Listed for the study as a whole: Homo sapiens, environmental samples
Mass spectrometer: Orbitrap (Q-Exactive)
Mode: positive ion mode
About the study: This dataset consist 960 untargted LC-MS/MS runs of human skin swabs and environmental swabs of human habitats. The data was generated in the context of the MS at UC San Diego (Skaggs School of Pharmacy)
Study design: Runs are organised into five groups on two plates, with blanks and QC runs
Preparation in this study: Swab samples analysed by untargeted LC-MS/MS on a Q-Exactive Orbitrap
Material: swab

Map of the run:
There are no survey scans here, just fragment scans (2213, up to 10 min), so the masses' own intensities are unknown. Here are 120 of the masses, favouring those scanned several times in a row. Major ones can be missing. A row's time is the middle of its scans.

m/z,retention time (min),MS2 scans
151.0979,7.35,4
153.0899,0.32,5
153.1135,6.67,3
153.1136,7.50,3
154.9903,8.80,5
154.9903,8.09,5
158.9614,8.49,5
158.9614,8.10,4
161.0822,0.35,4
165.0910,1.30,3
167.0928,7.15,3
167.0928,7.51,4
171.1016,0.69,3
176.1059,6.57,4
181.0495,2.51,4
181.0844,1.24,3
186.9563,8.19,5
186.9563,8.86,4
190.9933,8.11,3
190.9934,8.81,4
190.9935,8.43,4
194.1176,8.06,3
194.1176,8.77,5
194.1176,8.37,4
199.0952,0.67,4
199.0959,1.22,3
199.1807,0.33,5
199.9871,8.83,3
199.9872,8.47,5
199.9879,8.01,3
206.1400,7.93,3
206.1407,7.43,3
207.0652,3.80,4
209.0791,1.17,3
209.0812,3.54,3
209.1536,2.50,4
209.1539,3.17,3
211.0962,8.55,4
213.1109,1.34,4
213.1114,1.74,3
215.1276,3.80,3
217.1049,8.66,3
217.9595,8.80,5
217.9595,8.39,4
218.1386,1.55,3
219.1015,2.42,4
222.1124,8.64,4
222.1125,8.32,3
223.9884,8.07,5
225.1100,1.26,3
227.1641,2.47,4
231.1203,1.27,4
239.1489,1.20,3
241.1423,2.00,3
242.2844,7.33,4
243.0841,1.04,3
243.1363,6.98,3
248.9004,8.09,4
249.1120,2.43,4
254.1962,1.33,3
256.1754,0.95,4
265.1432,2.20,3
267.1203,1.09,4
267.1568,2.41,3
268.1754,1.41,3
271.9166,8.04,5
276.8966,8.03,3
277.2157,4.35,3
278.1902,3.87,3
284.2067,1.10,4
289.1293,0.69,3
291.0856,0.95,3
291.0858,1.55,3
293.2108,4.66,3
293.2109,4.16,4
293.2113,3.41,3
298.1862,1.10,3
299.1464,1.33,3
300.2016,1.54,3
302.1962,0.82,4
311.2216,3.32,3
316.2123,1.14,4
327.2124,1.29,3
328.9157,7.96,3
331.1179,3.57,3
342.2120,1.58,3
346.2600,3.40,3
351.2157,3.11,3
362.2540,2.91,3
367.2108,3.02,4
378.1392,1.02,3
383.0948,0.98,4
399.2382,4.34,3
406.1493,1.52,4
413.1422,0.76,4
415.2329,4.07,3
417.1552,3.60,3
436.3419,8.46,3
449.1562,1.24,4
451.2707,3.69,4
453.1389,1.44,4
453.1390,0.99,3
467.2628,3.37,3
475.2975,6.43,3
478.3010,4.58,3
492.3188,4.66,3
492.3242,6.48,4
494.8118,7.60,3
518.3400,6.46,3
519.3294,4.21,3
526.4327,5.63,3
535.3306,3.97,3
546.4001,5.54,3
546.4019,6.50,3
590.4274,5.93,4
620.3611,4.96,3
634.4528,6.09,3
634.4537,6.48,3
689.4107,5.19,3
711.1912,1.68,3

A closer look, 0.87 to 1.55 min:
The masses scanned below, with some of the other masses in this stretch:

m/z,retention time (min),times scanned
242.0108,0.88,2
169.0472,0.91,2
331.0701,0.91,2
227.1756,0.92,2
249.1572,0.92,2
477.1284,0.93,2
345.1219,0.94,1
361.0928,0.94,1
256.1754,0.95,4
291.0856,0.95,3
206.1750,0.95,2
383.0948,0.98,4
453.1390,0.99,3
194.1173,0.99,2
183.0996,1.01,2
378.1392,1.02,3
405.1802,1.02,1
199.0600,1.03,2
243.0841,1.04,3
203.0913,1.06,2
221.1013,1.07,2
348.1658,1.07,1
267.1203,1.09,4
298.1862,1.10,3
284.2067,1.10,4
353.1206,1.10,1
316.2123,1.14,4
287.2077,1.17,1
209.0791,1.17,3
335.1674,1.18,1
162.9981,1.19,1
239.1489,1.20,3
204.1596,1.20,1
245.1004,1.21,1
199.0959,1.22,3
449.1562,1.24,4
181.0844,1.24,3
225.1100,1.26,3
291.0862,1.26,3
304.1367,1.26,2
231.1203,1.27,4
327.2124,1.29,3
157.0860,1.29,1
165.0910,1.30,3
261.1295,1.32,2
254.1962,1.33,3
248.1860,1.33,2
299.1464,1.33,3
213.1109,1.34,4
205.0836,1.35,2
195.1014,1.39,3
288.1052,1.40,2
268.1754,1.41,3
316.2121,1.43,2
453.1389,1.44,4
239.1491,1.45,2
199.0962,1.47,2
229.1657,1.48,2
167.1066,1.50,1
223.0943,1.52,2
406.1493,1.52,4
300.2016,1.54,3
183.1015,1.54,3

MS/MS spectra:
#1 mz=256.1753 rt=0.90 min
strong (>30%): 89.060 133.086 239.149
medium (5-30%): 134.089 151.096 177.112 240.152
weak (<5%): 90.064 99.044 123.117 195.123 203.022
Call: [M+NH4]+ of C10H22O6, probably pentaethylene glycol, OCCOCCOCCOCCOCCO. Estimated probability 0.90.
Possible structures for C10H22O6 [M+NH4]+ (probability):
- pentaethylene glycol, OCCOCCOCCOCCOCCO 90%
- other 10%
Peaks:
- 89.060 = C4H9O2+
- 151.096 = C6H15O4+
- 177.112 = C8H17O4+
- 195.123 = C8H19O5+ (C2H7NO lost)
- 239.149 = C10H23O6+ (NH3 lost)

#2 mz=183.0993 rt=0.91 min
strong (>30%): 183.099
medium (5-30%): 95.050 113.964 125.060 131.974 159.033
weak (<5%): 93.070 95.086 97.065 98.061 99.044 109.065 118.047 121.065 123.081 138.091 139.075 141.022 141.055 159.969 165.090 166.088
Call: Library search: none. No confident formula. Neutral losses: H2O to 165.090. Low-mass fragments fit 125.060 C7H9O2+, 109.065 C7H9O+.

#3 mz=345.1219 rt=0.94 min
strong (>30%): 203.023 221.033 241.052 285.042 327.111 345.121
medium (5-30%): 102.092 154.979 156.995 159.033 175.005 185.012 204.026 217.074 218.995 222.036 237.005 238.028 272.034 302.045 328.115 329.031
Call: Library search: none. No confident formula. Neutral losses: H2O to 327.111. Low-mass fragments fit 102.092 C5H12NO+.

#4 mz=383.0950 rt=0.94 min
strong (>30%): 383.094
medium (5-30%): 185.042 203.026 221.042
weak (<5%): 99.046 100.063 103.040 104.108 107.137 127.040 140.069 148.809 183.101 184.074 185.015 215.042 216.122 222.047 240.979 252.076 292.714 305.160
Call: Ion C15H20NaO10+, likely [M+Na]+ of C15H20O10; structure open. Estimated probability 0.90.
Possible structures for C15H20O10 [M+Na]+ (probability):
- Glucosyringic acid, COc1cc(C(=O)O)cc(OC)c1OC1OC(CO)C(O)C(O)C1O 9%
- CC(=O)c1c(O)c(C)c(O)c(OC2OC(CO)C(O)C(O)C2O)c1O 7%
- other 84%
Peaks:
- 103.040 = C4H7O3+
- 127.040 = C6H7O3+
- 185.042 = C6H10NaO5+
- 221.042 = C9H10NaO5+
- 383.094 = C15H20NaO10+ (precursor)

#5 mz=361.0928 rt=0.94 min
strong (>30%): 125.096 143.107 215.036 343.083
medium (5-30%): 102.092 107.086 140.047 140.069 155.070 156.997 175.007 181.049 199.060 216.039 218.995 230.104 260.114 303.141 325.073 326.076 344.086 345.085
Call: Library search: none. No confident formula. Neutral losses: H2O to 343.083, 2 H2O to 325.073, C6H10O4 to 215.036. Low-mass fragments fit 107.086 C8H11+, 102.092 C5H12NO+.

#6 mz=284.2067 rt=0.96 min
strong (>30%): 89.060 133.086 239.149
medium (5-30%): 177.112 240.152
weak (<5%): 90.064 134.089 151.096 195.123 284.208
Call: [M+NH4]+ of C12H26O6; best candidate, uncertain: 3,6,9,12,15-Pentaoxaheptadecan-1-ol, CCOCCOCCOCCOCCOCCO. Estimated probability 0.55.
Possible structures for C12H26O6 [M+NH4]+ (probability):
- 3,6,9,12,15-Pentaoxaheptadecan-1-ol, CCOCCOCCOCCOCCOCCO 55%
- other 45%
Peaks:
- 89.060 = C4H9O2+
- 151.096 = C6H15O4+
- 195.123 = C8H19O5+ (C4H11NO lost)
- 239.149 = C10H23O6+ (C2H7N lost)
- 284.208 = C12H30NO6+ (precursor)

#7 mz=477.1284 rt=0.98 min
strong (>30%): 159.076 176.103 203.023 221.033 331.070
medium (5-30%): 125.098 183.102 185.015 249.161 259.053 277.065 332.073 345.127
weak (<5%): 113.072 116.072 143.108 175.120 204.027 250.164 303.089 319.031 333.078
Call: Likely metal adduct ion. Estimated probability 0.73.

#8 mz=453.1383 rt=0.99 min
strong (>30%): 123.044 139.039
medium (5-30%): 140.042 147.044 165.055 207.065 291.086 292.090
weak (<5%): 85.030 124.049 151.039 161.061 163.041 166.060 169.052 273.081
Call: [M+H]+ of C21H24O11; a weak lead is Catechin 7-O-glucopyranoside, OCC1OC(Oc2cc(O)c3c(c2)OC(c2ccc(O)c(O)c2)C(O)C3)C(O)C(O)C1O or something close to it. Estimated probability 0.50.
Peaks:
- 123.044 = C7H7O2+
- 139.039 = C7H7O3+
- 147.044 = C9H7O2+
- 165.055 = C9H9O3+
- 207.065 = C11H11O4+
- 291.086 = C15H15O6+

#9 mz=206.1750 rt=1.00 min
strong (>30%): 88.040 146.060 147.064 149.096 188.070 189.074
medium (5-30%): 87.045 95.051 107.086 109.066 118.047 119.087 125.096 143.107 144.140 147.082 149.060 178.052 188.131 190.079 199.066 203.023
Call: Tentative composition C10H24NO3+. Some main peaks are unassigned, so the spectrum may be mixed.

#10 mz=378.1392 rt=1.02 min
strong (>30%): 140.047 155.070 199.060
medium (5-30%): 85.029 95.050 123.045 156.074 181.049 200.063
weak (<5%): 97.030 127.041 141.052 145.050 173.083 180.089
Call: Elutes with scan 4, and together they fit one molecule, C15H20O10, as [M+Na]+ there and [M+NH4]+ here. [M+NH4]+ of C15H20O10: Glucosyringic acid, COc1cc(C(=O)O)cc(OC)c1OC1OC(CO)C(O)C(O)C1O, or an isomer much like it. Estimated probability 0.94.
Possible structures for C15H20O10 [M+NH4]+ (probability):
- Glucosyringic acid, COc1cc(C(=O)O)cc(OC)c1OC1OC(CO)C(O)C(O)C1O 40%
- Benzoic acid + 1O, 2MeO, O-Hex, COc1cc(C(=O)OC2OC(CO)C(O)C(O)C2O)cc(OC)c1O 12%
- other 48%
Peaks:
- 85.029 = C4H5O2+
- 95.050 = C6H7O+
- 123.045 = C7H7O2+
- 140.047 = C7H8O3+•
- 155.070 = C8H11O3+
- 181.049 = C9H9O4+
- 199.060 = C9H11O5+

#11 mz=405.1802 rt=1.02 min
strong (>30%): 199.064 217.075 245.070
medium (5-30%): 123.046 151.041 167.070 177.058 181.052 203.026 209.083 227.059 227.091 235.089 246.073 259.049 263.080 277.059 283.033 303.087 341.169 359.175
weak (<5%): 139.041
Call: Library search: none. Tentative formulas, best first: C16H29N4O6S+ 0.26. Neutral losses: CH2O2 to 359.175.

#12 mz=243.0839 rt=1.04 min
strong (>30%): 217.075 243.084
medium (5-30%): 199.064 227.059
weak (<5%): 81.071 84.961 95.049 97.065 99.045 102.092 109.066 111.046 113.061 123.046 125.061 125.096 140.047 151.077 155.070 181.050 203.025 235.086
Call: Ion formula C9H16NaO6+; adduct and structure open. This ion alone may not settle the call.

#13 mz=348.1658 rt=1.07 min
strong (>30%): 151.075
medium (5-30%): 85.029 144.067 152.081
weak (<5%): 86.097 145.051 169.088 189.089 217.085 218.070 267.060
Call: [M+NH4]+ of C15H22O8; a weak lead is COc1cc(CCO)ccc1OC1OC(CO)C(O)C(O)C1O or something close to it. A better scan would help confirm this. Estimated probability 0.52.
Peaks:
- 85.029 = C4H5O2+
- 151.075 = C9H11O2+
- 217.085 = C13H13O3+

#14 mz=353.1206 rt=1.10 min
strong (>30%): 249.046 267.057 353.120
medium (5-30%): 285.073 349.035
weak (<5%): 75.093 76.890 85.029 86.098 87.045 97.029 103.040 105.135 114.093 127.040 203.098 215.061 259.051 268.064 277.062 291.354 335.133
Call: Appears at about the same time as scan 13, and together they fit one molecule, C15H22O8, as [M+NH4]+ there and [M+Na]+ here. That would make the ion C15H22NaO8+.

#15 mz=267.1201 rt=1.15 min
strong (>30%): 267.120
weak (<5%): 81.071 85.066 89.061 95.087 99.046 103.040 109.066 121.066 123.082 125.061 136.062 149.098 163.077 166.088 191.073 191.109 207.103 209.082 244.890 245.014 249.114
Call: Tentative composition C12H20NaO5+. A better scan would help confirm this.

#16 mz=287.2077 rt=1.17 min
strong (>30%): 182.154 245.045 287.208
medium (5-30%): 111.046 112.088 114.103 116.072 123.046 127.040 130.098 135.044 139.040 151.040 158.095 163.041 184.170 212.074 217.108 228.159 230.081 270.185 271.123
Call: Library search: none. No confident formula. Low-mass fragments fit 130.098 C5H12N3O+, 114.103 C5H12N3+.

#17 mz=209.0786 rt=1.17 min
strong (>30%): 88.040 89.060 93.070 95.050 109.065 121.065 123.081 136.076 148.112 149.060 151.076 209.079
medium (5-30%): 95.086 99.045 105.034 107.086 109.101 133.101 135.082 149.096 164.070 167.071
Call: Tentative composition C9H14NaO4+. A better scan would help confirm this.

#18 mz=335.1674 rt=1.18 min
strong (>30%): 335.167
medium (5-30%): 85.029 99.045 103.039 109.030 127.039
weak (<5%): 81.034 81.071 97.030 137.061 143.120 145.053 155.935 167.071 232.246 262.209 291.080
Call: Ion C13H28NaO8+, likely [M+Na]+ of C13H28O8; structure open. This ion alone may not settle the call. Estimated probability 0.92.
Peaks:
- 81.034 = C5H5O+
- 81.071 = C6H9+
- 85.029 = C4H5O2+
- 103.039 = C4H7O3+
- 127.039 = C6H7O3+
- 137.061 = C8H9O2+
- 167.071 = C9H11O3+
- 335.167 = C13H28NaO8+ (precursor)

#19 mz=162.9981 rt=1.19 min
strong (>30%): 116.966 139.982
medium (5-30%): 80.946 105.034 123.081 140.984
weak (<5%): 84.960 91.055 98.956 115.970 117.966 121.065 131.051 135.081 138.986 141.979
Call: Likely inorganic or metal-containing ion. Estimated probability 0.80.

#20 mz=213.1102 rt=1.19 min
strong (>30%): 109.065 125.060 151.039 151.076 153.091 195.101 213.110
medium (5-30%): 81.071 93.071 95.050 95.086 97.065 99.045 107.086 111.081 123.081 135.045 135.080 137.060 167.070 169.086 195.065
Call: Tentative composition C9H18NaO4+. The call may need more than this one scan.

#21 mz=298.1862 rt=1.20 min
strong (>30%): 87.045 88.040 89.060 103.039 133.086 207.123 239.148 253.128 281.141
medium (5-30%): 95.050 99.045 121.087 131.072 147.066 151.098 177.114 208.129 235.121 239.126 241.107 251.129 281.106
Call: Tentative composition C12H28NO7+. Estimated probability 0.80.
Peaks:
- 87.045 = C4H7O2+
- 89.060 = C4H9O2+
- 95.050 = C6H7O+
- 99.045 = C5H7O2+
- 103.039 = C4H7O3+
- 147.066 = C6H11O4+
- 177.114 = C11H15NO+•
- 207.123 = C9H19O5+ (C3H9NO2 lost)
- 239.148 = C10H23O6+ (C2H5NO lost)
- 253.128 = C10H21O7+ (C2H7N lost)

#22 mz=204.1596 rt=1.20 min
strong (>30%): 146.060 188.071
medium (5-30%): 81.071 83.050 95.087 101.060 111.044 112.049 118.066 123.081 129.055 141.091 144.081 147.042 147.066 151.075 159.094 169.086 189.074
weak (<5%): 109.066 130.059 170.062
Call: Tentative composition C10H22NO3+. A better scan would help confirm this. Some main peaks are unassigned, so the spectrum may be mixed.

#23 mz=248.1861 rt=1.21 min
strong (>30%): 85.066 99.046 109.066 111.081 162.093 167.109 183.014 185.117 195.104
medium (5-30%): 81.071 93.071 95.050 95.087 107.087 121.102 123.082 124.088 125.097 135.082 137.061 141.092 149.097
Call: Tentative composition C12H26NO4+. A better scan would help confirm this.

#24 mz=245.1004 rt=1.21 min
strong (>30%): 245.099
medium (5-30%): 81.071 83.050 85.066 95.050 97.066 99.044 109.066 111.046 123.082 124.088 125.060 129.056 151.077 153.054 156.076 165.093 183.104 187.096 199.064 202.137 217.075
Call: Tentative composition C9H18NaO6+. This ion alone may not settle the call.

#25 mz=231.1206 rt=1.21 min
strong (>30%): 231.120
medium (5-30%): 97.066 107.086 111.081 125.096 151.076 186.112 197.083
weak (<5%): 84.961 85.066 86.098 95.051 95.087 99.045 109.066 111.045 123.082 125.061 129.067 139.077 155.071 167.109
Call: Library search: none. No confident formula. Low-mass fragments fit 155.071 C8H11O3+, 107.086 C8H11+.

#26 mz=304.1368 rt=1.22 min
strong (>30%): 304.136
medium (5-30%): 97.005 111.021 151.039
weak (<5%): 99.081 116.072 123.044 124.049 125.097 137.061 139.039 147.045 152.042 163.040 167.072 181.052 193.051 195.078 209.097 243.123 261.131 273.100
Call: [M+Na]+ of C11H23NO7; best candidate, uncertain: NC(=O)OCCOCCOCCOCCOCCO. This ion alone may not settle the call. Estimated probability 0.53.
Peaks:
- 99.081 = C6H11O+
- 123.044 = C7H7O2+
- 139.039 = C7H7O3+
- 151.039 = C8H7O3+
- 163.040 = C9H7O3+
- 261.131 = C10H22NaO6+ (HNCO lost)
- 304.136 = C11H23NNaO7+ (precursor)

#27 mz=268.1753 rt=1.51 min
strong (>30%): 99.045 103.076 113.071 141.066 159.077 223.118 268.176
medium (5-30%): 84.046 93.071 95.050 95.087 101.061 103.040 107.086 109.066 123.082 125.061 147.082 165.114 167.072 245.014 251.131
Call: Tentative composition C11H26NO6+. A better scan would help confirm this.

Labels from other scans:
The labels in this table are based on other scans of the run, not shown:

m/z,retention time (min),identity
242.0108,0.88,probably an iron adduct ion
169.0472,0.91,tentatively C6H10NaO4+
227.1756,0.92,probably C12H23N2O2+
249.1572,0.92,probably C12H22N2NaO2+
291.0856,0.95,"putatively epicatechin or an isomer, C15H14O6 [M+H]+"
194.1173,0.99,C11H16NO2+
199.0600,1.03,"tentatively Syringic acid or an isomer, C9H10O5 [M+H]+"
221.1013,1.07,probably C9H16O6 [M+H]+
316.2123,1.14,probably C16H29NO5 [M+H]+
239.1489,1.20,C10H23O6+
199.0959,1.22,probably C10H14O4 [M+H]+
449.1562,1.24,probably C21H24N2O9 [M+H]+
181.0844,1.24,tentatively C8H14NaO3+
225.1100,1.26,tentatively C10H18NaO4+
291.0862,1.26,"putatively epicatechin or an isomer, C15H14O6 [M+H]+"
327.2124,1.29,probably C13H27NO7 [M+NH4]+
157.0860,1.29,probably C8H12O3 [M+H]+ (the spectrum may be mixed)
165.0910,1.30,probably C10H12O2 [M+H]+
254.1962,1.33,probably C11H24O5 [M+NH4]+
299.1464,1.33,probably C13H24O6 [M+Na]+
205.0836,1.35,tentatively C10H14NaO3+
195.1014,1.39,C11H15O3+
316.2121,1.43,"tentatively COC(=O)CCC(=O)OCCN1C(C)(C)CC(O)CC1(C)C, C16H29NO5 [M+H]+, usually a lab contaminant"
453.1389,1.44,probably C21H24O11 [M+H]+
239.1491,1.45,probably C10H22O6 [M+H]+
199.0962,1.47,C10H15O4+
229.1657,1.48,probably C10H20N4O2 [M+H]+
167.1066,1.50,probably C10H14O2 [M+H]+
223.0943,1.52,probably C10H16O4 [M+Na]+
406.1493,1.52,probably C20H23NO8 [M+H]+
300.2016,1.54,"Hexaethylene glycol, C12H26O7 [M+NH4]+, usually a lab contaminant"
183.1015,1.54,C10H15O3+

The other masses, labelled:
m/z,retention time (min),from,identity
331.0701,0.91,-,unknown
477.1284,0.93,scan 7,probably a metal adduct ion
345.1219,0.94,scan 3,unknown
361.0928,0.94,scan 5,unknown
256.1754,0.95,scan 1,"likely pentaethylene glycol, C10H22O6 [M+NH4]+, usually a lab contaminant"
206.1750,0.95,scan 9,tentatively C10H24NO3+ (the spectrum may be mixed)
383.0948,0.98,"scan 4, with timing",probably [M+Na]+ of the molecule that gives 378.1392 (Glucosyringic acid or an isomer)
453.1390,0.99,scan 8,"tentatively Catechin 7-O-glucopyranoside or an isomer, C21H24O11 [M+H]+"
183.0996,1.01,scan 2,unknown
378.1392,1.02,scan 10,"Glucosyringic acid or an isomer, C15H20O10 [M+NH4]+"
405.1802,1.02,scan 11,unknown
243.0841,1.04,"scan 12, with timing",probably [M+Na]+ of the molecule that gives 221.1013 (C9H16O6)
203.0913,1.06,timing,probably [M+H-H2O]+ of the molecule that gives 221.1013 (C9H16O6)
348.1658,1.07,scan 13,"tentatively COc1cc(CCO)ccc1OC1OC(CO)C(O)C(O)C1O or an isomer, C15H22O8 [M+NH4]+"
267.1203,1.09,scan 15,tentatively C12H20NaO5+
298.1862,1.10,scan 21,tentatively C12H28NO7+
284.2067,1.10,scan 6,"tentatively 3,6,9,12,15-Pentaoxaheptadecan-1-ol, C12H26O6 [M+NH4]+, usually a lab contaminant"
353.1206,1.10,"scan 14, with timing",probably [M+Na]+ of the molecule that gives 348.1658 (tentatively COc1cc(CCO)ccc1OC1OC(CO)C(O)C(O)C1O or an isomer)
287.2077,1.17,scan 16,unknown
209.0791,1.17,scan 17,tentatively C9H14NaO4+
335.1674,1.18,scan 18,probably C13H28O8 [M+Na]+
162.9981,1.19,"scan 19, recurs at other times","probably an inorganic or metal-containing ion (perhaps background, or a peak's tail)"
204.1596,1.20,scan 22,tentatively C10H22NO3+ (the spectrum may be mixed)
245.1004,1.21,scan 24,tentatively C9H18NaO6+
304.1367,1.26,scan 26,"tentatively NC(=O)OCCOCCOCCOCCOCCO, C11H23NO7 [M+Na]+, usually a lab contaminant"
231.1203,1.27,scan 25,unknown
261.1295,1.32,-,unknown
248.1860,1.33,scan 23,tentatively C12H26NO4+
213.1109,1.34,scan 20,tentatively C9H18NaO4+
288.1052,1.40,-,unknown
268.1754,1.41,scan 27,tentatively C11H26NO6+

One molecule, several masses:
- At 1.02 min, 2 masses probably come from one molecule, Glucosyringic acid or an isomer (C15H20O10): 378.1392 [M+NH4]+ and 383.0948 [M+Na]+.
- At 1.07 min, 3 masses probably come from one molecule, C9H16O6: 221.1013 [M+H]+, 243.0841 [M+Na]+ and 203.0913 [M+H-H2O]+.
- At 1.07 min, 2 masses probably come from one molecule, tentatively COc1cc(CCO)ccc1OC1OC(CO)C(O)C(O)C1O or an isomer (C15H22O8): 348.1658 [M+NH4]+ and 353.1206 [M+Na]+.